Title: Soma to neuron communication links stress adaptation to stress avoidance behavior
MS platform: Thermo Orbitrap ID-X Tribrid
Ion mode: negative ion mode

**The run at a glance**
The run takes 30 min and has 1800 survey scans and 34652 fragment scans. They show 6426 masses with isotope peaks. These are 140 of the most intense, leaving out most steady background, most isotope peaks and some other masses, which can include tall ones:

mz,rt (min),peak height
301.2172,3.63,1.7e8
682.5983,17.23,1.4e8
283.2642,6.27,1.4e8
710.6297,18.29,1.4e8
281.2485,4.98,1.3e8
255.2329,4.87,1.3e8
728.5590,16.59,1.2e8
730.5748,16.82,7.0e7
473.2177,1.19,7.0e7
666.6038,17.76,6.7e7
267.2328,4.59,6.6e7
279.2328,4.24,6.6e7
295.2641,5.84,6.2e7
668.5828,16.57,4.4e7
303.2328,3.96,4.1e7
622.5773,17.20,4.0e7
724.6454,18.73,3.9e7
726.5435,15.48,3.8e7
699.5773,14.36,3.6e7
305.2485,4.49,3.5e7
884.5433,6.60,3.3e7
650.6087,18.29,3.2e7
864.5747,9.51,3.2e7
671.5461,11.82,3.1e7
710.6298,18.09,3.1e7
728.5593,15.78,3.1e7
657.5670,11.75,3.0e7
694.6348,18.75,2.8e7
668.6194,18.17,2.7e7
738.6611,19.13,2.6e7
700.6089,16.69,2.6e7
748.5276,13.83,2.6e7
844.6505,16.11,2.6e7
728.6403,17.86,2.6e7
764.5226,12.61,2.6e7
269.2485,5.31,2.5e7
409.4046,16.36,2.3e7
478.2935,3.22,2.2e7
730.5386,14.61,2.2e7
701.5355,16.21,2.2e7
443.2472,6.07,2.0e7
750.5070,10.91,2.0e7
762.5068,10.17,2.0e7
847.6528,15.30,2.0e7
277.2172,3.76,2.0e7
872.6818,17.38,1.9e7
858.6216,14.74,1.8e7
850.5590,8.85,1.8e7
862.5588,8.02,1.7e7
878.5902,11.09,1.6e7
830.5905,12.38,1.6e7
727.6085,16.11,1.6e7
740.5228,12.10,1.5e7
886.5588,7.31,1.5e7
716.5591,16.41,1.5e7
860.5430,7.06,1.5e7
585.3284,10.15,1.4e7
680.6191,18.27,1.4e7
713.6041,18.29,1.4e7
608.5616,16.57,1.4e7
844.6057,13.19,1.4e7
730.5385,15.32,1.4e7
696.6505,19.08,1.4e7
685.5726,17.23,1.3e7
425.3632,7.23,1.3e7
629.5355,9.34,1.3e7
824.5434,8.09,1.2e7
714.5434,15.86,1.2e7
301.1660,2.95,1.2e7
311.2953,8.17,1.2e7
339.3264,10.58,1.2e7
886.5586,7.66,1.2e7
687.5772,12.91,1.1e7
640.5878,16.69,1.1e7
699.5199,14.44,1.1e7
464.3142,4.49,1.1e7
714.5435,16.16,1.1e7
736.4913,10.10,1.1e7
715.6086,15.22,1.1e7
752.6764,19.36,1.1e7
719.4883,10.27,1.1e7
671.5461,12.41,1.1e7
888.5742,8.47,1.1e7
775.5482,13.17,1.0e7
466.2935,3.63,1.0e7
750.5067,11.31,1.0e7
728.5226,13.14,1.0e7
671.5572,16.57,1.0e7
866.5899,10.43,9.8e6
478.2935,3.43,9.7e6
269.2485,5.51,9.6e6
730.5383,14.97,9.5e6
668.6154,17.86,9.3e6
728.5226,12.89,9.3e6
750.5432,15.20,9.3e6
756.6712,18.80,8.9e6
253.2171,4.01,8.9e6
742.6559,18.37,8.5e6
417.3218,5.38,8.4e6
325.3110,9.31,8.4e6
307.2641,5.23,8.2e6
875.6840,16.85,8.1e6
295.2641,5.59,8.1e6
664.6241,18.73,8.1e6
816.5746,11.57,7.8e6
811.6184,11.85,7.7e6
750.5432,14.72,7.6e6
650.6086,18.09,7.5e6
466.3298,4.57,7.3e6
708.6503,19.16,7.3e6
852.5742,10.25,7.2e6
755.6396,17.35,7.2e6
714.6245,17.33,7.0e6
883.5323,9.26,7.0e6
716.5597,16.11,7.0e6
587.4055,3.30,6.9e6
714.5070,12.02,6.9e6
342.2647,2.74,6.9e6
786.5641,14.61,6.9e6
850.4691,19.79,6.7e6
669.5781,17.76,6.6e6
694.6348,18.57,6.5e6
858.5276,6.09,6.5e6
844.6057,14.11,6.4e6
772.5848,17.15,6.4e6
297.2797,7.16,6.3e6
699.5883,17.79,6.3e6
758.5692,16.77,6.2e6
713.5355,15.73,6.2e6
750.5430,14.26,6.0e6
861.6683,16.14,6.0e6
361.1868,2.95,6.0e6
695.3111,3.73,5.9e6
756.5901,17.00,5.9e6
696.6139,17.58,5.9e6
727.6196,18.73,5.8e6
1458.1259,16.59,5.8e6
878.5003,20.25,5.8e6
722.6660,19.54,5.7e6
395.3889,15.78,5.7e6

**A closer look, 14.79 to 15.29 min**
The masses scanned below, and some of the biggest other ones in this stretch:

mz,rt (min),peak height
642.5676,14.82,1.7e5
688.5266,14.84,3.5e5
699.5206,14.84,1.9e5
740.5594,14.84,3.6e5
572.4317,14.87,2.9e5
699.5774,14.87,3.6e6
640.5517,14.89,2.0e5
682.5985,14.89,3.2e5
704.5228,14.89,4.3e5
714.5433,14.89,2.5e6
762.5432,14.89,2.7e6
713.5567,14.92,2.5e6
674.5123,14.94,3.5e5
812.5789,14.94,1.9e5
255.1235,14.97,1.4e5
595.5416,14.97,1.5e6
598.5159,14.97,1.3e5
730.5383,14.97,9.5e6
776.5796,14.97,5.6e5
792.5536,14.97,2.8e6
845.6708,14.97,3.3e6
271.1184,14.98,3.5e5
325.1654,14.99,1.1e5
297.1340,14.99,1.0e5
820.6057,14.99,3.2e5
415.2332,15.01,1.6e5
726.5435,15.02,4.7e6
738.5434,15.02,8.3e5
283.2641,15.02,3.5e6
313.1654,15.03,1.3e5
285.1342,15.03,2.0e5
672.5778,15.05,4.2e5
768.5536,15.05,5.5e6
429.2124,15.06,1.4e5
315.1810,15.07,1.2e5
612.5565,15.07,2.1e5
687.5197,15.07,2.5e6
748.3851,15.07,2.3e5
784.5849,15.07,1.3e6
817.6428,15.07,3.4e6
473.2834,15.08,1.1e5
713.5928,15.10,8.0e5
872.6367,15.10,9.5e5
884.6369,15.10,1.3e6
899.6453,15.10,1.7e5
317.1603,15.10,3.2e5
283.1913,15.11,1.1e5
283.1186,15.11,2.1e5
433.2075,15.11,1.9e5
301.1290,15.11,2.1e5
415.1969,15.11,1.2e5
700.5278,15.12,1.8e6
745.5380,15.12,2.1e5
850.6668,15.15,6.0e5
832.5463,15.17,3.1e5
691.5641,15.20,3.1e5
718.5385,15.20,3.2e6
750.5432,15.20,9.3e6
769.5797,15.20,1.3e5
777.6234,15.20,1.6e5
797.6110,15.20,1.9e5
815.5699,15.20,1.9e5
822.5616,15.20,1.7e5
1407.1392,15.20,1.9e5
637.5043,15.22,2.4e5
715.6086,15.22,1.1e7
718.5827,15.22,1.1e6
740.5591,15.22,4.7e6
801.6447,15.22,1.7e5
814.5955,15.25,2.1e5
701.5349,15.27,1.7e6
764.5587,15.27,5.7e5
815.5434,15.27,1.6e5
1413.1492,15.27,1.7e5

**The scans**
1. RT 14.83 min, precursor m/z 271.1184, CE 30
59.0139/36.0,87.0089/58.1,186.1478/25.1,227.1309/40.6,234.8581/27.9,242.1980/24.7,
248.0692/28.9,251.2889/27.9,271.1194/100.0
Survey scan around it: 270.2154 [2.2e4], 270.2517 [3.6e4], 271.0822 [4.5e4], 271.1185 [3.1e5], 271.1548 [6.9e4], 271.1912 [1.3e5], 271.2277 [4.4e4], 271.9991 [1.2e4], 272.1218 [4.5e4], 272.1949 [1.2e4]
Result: Ion formula C13H19O6-; adduct and structure open. This scan alone may not settle the call.

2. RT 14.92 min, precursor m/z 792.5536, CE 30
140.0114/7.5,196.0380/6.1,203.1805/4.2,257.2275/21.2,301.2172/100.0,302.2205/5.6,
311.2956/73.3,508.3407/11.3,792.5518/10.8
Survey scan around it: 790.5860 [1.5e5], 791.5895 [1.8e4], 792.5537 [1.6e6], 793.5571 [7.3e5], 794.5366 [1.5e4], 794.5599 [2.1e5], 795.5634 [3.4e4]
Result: Lipid: PE 20:0_20:5 (C45H80NO8P, [M-H]-). Chain lengths come from the fragments; sn-positions and double-bond positions are open.
Assigned peaks:
  m/z 140.0114 C2H7NO4P-
  m/z 196.0380 C5H11NO5P-
  m/z 203.1805 C15H23-
  m/z 257.2275 C19H29-
  m/z 301.2172 C20H29O2-
  m/z 311.2956 C20H39O2-
  m/z 508.3407 C25H51NO7P-
  m/z 792.5518 C45H79NO8P- (precursor)

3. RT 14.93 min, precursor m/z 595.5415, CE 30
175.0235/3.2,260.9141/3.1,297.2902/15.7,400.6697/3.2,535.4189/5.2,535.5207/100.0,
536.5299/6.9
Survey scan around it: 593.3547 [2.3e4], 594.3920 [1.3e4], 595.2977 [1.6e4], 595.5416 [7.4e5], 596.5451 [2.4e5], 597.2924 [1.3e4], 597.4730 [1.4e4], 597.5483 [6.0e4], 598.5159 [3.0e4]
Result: C36H71N2O4-; most likely C34H68N2O2 as [M+CH3COO]-. No structure assigned. (p = 0.92).
Assigned peaks:
  m/z 297.2902 C18H37N2O-
  m/z 535.5207 C34H67N2O2- (C2H4O2 lost)
Candidates for C34H68N2O2 [M+CH3COO]-, with the chance of each:
  N-[2-(hexadecanoylamino)ethyl]hexadecanamide, CCCCCCCCCCCCCCCC(=O)NCCNC(=O)CCCCCCCCCCCCCCC (18%)
  N-[1-(hexadecanoylamino)ethyl]hexadecanamide, CCCCCCCCCCCCCCCC(=O)NC(C)NC(=O)CCCCCCCCCCCCCCC (5%)
  not listed (77%)

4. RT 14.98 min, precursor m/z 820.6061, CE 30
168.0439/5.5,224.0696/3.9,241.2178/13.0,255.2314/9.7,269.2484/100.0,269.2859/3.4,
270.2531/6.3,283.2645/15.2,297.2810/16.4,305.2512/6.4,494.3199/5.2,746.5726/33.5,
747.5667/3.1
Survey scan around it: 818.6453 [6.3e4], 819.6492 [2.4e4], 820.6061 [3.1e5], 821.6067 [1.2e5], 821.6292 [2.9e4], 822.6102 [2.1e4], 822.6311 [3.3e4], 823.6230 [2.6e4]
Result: Lipid: PC 17:0_17:0 (C42H84NO8P, [M+CH3COO]-).
Assigned peaks:
  m/z 168.0439 C4H11NO4P-
  m/z 241.2178 C15H29O2-
  m/z 269.2484 C17H33O2-
  m/z 283.2645 C18H35O2-

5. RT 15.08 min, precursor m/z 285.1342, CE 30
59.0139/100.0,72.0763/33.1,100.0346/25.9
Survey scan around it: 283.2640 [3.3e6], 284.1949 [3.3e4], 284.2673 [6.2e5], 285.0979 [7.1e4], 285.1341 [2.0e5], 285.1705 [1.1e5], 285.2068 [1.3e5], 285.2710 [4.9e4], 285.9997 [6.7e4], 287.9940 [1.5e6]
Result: Tentative composition C14H21O6-. This scan alone may not settle the call. (p = 0.88) The spectrum may be mixed.
Assigned peaks:
  m/z 59.0139 C2H3O2-

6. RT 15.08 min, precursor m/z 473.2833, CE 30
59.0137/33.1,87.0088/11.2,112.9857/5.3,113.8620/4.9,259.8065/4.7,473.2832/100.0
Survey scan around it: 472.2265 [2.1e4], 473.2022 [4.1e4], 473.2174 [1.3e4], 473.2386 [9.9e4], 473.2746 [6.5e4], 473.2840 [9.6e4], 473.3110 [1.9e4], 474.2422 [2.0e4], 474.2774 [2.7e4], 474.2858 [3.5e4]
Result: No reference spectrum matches. Ranked ion formulas (unconfirmed): C27H41N2O3S- 0.12. The spectrum may be mixed.

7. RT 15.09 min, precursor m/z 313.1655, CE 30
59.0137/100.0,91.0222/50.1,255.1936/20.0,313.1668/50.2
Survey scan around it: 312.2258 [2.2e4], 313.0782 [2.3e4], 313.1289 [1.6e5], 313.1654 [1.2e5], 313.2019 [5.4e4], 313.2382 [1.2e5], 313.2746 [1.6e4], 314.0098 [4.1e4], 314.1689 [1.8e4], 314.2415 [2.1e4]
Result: Tentative composition C16H25O6-. This scan alone may not settle the call. (p = 0.85) The spectrum may be mixed.
Assigned peaks:
  m/z 59.0137 C2H3O2-
  m/z 313.1668 C16H25O6- (precursor)

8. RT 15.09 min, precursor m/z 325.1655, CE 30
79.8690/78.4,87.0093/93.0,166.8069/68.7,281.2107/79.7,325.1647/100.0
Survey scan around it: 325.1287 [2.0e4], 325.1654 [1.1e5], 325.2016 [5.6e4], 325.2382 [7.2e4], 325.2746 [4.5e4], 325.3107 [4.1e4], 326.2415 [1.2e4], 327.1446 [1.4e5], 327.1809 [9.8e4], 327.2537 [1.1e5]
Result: Tentative composition C17H25O6-. Another ion of the same compound would help confirm this. The spectrum may be mixed.

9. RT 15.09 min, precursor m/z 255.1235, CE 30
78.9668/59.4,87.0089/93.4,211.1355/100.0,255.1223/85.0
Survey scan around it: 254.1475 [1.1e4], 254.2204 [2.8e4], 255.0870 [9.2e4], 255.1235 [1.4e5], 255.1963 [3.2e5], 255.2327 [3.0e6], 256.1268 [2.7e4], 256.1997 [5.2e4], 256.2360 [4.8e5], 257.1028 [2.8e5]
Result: Tentative composition C13H19O5-. The spectrum may be mixed.

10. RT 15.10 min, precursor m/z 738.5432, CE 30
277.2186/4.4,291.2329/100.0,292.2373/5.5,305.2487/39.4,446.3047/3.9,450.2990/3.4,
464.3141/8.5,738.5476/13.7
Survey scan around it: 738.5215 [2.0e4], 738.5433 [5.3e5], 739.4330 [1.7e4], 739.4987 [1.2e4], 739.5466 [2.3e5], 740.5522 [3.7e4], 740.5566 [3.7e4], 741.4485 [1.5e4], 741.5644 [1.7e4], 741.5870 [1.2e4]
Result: C42H77NO7P-; most likely C42H78NO7P as [M-H]-. No structure assigned. (p = 0.95). Class: Glycerophospholipids.
Assigned peaks:
  m/z 291.2329 C19H31O2-
  m/z 305.2487 C20H33O2-
  m/z 464.3141 C23H47NO6P-
  m/z 738.5476 C42H77NO7P- (precursor)

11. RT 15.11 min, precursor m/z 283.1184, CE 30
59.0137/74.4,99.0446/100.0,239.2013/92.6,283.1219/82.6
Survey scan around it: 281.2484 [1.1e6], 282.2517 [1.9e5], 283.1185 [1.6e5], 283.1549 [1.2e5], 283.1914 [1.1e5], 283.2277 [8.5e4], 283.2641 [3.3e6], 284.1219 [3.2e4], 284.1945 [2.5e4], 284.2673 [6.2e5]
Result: Tentative composition C14H19O6-. (p = 0.88) The spectrum may be mixed.
Assigned peaks:
  m/z 59.0137 C2H3O2-
  m/z 99.0446 C5H7O2-
  m/z 283.1219 C14H19O6- (precursor)

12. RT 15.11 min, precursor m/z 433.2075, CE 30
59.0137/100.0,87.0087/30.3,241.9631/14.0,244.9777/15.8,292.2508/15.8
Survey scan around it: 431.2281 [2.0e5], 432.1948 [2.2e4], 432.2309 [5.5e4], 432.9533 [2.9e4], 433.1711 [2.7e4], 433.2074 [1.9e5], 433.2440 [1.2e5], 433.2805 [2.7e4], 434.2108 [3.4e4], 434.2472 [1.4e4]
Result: Tentative composition C20H33O10-. (p = 0.63) The spectrum may be mixed.
Assigned peaks:
  m/z 59.0137 C2H3O2-
  m/z 87.0087 C3H3O3-

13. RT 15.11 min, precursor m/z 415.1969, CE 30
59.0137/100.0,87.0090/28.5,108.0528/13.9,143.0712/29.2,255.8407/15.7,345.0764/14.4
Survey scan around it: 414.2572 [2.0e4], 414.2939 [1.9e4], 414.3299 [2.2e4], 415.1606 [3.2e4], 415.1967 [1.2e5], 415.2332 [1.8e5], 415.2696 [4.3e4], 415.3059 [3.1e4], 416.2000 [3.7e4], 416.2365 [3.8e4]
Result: Tentative composition C20H31O9-. (p = 0.71) The spectrum may be mixed.
Assigned peaks:
  m/z 59.0137 C2H3O2-
  m/z 87.0090 C3H3O3-
  m/z 143.0712 C7H11O3-

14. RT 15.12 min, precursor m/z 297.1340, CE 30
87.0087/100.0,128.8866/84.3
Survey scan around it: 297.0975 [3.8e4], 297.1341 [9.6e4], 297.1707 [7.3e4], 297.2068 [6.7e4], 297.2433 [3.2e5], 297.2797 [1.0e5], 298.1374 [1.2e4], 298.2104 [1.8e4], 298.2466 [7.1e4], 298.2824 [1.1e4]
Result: Tentative composition C15H21O6-. Another ion of the same compound would help confirm this. (p = 0.80) The spectrum may be mixed.
Assigned peaks:
  m/z 87.0087 C3H3O3-

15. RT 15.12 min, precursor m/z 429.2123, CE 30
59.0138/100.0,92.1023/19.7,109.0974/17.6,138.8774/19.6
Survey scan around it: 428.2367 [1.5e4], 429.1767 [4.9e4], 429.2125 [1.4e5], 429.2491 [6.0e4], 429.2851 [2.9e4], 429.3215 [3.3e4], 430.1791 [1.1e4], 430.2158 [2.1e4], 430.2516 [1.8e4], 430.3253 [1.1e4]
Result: Tentative composition C21H33O9-. This scan alone may not settle the call. (p = 0.71) The spectrum may be mixed.
Assigned peaks:
  m/z 59.0138 C2H3O2-

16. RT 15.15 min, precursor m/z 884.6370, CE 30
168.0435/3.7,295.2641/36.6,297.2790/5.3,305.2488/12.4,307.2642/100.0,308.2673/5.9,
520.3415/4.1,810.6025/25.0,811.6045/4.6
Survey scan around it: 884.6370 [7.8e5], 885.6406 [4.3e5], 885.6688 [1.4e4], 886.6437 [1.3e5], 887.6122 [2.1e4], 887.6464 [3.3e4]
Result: PC 19:1_20:2, C47H88NO8P, [M+CH3COO]-; phosphatidylcholine by its class-specific fragments. Double-bond positions are not determined.
Assigned peaks:
  m/z 295.2641 C19H35O2-
  m/z 297.2790 C19H37O2-
  m/z 305.2488 C20H33O2-
  m/z 307.2642 C20H35O2-
  m/z 520.3415 C26H51NO7P-
  m/z 810.6025 C46H85NO8P- (C3H6O2 lost)

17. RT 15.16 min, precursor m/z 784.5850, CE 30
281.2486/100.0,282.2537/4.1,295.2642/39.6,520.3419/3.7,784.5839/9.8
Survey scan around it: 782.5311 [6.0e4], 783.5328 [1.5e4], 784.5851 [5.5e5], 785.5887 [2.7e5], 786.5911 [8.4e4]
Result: C44H83NO8P-; most likely C44H84NO8P as [M-H]-. No structure assigned. (p = 0.99).
Assigned peaks:
  m/z 281.2486 C18H33O2-
  m/z 295.2642 C19H35O2-
  m/z 784.5839 C44H83NO8P- (precursor)

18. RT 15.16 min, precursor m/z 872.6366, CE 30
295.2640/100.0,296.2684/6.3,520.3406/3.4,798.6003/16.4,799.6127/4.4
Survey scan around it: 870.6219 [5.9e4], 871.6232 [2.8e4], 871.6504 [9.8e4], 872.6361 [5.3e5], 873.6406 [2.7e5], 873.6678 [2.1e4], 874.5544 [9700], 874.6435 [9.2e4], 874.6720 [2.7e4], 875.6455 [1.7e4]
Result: Fragments are those of a phosphatidylcholine. Mass fits PC 19:1_19:1, C46H88NO8P, as [M+CH3COO]-. Double-bond positions are not determined.
Assigned peaks:
  m/z 295.2640 C19H35O2-
  m/z 798.6003 C45H85NO8P- (C3H6O2 lost)

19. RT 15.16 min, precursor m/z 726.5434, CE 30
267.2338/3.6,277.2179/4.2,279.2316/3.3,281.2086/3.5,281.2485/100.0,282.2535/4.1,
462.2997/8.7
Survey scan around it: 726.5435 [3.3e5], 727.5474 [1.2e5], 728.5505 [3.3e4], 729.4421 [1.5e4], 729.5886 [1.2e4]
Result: [M-H]- of PE O-36:3, C41H78NO7P. (p = 0.96).
Assigned peaks:
  m/z 277.2179 C18H29O2-
  m/z 281.2485 C18H33O2-
  m/z 462.2997 C23H45NO6P-

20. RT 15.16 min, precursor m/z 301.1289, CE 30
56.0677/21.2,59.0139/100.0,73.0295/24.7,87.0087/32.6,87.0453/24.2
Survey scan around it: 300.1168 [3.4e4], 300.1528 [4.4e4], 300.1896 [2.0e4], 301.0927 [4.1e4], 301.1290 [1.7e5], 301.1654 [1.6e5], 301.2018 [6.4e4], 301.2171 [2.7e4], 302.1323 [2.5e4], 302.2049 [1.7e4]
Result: Ion formula C14H21O7-; adduct and structure open. (p = 0.98).
Assigned peaks:
  m/z 59.0139 C2H3O2-
  m/z 73.0295 C3H5O2-
  m/z 87.0087 C3H3O3-
  m/z 87.0453 C4H7O2-

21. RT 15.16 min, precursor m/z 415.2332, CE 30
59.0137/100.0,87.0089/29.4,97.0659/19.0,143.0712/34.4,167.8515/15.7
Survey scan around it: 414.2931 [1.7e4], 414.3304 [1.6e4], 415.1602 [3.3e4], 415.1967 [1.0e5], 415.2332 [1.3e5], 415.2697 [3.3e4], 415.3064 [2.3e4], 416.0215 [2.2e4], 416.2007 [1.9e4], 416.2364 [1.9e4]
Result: Ion formula C21H35O8-; adduct and structure open. (p = 0.98).
Assigned peaks:
  m/z 59.0137 C2H3O2-
  m/z 87.0089 C3H3O3-
  m/z 97.0659 C6H9O-
  m/z 143.0712 C7H11O3-

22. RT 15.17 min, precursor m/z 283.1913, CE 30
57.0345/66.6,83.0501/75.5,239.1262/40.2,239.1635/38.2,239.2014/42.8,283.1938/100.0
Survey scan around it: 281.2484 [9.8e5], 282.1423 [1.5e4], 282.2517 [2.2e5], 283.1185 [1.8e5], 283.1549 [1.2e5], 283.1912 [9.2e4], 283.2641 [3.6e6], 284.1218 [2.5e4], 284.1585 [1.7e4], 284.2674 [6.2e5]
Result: Ion formula C16H27O4-; adduct and structure open. (p = 0.94).
Assigned peaks:
  m/z 57.0345 C3H5O-
  m/z 83.0501 C5H7O-
  m/z 239.2014 C15H27O2- (CO2 lost)
  m/z 283.1938 C16H27O4- (precursor)
Candidates for C16H28O4 [M-H]-, with the chance of each:
  Koninginin A, CCCCCCC1OC23OC1CCC2C(O)CCC3O (28%)
  1-(2-carboxyethyl)cyclododecane-1-carboxylic acid, O=C(O)CCC1(C(=O)O)CCCCCCCCCCC1 (4%)
  not listed (68%)

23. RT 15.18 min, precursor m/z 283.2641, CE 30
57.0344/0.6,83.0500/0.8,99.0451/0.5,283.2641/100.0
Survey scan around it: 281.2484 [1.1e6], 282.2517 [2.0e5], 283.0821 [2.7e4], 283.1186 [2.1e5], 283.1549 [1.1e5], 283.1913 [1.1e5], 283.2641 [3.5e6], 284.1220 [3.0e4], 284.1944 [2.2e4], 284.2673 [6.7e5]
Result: Ion formula C18H35O2-; adduct and structure open. May be an in-source fragment. (p = 0.97).
Assigned peaks:
  m/z 57.0344 C3H5O-
  m/z 83.0500 C5H7O-
  m/z 99.0451 C5H7O2-
  m/z 283.2641 C18H35O2- (precursor)

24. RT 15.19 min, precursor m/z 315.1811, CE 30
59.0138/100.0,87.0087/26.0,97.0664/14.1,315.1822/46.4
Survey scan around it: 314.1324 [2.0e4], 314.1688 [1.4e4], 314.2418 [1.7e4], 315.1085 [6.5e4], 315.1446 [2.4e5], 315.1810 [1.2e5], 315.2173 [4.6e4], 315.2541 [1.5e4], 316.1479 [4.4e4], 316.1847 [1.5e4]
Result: Ion formula C16H27O6-; adduct and structure open. (p = 0.99).
Assigned peaks:
  m/z 59.0138 C2H3O2-
  m/z 87.0087 C3H3O3-
  m/z 97.0664 C6H9O-
  m/z 315.1822 C16H27O6- (precursor)

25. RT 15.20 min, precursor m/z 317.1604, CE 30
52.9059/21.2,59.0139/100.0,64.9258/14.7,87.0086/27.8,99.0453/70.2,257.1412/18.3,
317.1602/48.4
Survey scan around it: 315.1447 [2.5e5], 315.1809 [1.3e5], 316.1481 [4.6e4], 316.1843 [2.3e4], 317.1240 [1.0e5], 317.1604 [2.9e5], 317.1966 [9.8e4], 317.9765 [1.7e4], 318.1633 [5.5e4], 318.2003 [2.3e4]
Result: Ion formula C15H25O7-; adduct and structure open. (p = 0.92).
Assigned peaks:
  m/z 59.0139 C2H3O2-
  m/z 87.0086 C3H3O3-
  m/z 99.0453 C5H7O2-
  m/z 317.1602 C15H25O7- (precursor)

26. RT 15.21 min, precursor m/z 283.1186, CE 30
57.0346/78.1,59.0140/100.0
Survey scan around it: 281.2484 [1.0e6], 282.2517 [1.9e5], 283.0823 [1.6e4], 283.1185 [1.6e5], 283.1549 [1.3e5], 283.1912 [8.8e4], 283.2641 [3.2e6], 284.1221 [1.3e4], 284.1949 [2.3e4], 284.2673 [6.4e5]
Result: Tentative composition C14H19O6-. (p = 0.67) The spectrum may be mixed.
Assigned peaks:
  m/z 57.0346 C3H5O-
  m/z 59.0140 C2H3O2-

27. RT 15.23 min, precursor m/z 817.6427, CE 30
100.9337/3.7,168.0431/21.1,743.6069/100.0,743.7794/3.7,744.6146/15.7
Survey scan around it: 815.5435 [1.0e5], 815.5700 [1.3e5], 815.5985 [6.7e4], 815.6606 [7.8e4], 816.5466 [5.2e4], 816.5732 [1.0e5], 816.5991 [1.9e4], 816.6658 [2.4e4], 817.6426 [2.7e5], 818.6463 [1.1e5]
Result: [M+CH3COO]- of SM 38:1;O2, C43H87N2O6P. (p = 0.98).
Assigned peaks:
  m/z 168.0431 C4H11NO4P-
  m/z 743.6069 C42H84N2O6P- (C3H6O2 lost)

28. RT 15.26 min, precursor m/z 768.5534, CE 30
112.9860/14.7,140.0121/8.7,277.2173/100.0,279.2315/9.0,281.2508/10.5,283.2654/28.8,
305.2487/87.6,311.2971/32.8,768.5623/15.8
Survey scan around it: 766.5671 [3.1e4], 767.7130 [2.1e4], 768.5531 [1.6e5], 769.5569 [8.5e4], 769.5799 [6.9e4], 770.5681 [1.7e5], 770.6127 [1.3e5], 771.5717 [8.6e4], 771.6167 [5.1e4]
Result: Level 3: PE 38:3 | C43H80NO8P | [M-H]-.
Assigned peaks:
  m/z 140.0121 C2H7NO4P-
  m/z 277.2173 C18H29O2-
  m/z 305.2487 C20H33O2-
  m/z 768.5623 C43H79NO8P- (precursor)

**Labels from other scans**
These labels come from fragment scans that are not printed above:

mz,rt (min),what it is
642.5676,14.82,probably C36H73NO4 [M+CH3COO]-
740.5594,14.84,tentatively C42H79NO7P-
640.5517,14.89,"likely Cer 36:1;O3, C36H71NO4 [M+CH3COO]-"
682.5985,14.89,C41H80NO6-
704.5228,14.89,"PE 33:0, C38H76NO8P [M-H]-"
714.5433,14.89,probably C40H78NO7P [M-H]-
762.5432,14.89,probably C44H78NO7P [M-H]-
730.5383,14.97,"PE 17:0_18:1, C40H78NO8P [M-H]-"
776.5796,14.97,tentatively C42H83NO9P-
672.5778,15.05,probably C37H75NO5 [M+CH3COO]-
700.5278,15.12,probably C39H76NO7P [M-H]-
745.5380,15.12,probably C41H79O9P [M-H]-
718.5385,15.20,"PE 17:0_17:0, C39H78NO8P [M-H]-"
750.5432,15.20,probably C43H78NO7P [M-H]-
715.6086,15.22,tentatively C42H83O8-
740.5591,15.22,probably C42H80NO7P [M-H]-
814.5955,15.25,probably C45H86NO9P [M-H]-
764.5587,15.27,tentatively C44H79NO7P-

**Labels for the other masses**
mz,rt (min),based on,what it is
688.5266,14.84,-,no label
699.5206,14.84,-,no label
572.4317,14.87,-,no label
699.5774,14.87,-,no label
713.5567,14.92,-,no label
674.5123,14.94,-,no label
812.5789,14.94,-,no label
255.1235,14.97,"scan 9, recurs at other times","tentatively C13H19O5- (the spectrum may be mixed) (perhaps background, or a peak's tail)"
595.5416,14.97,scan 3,probably C34H68N2O2 [M+CH3COO]-
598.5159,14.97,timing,probably [M+NO3]- of the molecule that gives 595.5416 (C34H68N2O2)
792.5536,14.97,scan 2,"PE 20:0_20:5, C45H80NO8P [M-H]-"
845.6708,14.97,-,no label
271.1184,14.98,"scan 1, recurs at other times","probably C13H19O6- (perhaps background, or a peak's tail)"
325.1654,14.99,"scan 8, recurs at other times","tentatively C17H25O6- (the spectrum may be mixed) (perhaps background, or a peak's tail)"
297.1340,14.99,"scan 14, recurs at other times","tentatively C15H21O6- (the spectrum may be mixed) (perhaps background, or a peak's tail)"
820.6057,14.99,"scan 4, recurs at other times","PC 17:0_17:0, C42H84NO8P [M+CH3COO]- (perhaps background, or a peak's tail)"
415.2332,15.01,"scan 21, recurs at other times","C21H35O8- (perhaps background, or a peak's tail)"
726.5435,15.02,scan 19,"PE O-36:3, C41H78NO7P [M-H]-"
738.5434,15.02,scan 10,probably C42H78NO7P [M-H]-
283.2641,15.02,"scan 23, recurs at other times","C18H35O2- (perhaps background, or a peak's tail)"
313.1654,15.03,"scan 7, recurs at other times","tentatively C16H25O6- (the spectrum may be mixed) (perhaps background, or a peak's tail)"
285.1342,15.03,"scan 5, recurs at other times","tentatively C14H21O6- (the spectrum may be mixed) (perhaps background, or a peak's tail)"
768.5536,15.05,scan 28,"PE 38:3, C43H80NO8P [M-H]-"
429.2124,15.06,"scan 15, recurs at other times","tentatively C21H33O9- (the spectrum may be mixed) (perhaps background, or a peak's tail)"
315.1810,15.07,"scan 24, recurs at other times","C16H27O6- (perhaps background, or a peak's tail)"
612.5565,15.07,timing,probably [M-H]- of the molecule that gives 672.5778 (C37H75NO5)
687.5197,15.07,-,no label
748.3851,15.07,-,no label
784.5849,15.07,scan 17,probably C44H84NO8P [M-H]-
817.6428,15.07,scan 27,"SM 38:1;O2, C43H87N2O6P [M+CH3COO]-"
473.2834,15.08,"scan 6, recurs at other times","no label (perhaps background, or a peak's tail)"
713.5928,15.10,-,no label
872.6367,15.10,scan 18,"PC 19:1_19:1, C46H88NO8P [M+CH3COO]-"
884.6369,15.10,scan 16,"PC 19:1_20:2, C47H88NO8P [M+CH3COO]-"
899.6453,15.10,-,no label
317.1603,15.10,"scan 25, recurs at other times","C15H25O7- (perhaps background, or a peak's tail)"
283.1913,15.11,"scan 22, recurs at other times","C16H27O4- (perhaps background, or a peak's tail)"
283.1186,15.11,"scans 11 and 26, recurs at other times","tentatively C14H19O6- (the spectrum may be mixed) (perhaps background, or a peak's tail)"
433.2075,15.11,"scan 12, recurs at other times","tentatively C20H33O10- (the spectrum may be mixed) (perhaps background, or a peak's tail)"
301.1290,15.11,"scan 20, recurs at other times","C14H21O7- (perhaps background, or a peak's tail)"
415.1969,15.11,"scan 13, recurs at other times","tentatively C20H31O9- (the spectrum may be mixed) (perhaps background, or a peak's tail)"
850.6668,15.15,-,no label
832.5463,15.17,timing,probably [M-H+CH3COONa]- of the molecule that gives 750.5432 (C43H78NO7P)
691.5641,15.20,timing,probably [M+Cl]- of the molecule that gives 715.6086 (tentatively C40H80O6)
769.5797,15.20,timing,probably [M+CF3COO]- of the molecule that gives 715.6086 (tentatively C40H80O6)
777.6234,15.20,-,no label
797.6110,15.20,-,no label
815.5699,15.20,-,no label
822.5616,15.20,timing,probably [M-H+CH3COONa]- of the molecule that gives 740.5591 (C42H80NO7P)
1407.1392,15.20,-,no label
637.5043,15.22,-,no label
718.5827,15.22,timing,probably [M+NO3]- of the molecule that gives 715.6086 (tentatively C40H80O6)
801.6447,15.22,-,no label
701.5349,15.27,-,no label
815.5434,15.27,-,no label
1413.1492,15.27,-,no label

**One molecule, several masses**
- At 14.97 min, 2 masses probably come from one molecule, C34H68N2O2: 595.5416 [M+CH3COO]- and 598.5159 [M+NO3]-.
- At 15.05 min, 2 masses probably come from one molecule, C37H75NO5: 672.5778 [M+CH3COO]- and 612.5565 [M-H]-.
- At 15.20 min, 2 masses probably come from one molecule, C43H78NO7P: 750.5432 [M-H]- and 832.5463 [M-H+CH3COONa]-.
- At 15.22 min, 2 masses probably come from one molecule, C42H80NO7P: 740.5591 [M-H]- and 822.5616 [M-H+CH3COONa]-.
- At 15.22 min, 4 masses probably come from one molecule, C40H80O6: 715.6086 [M+CH3COO]-, 691.5641 [M+Cl]-, 718.5827 [M+NO3]- and 769.5797 [M+CF3COO]-.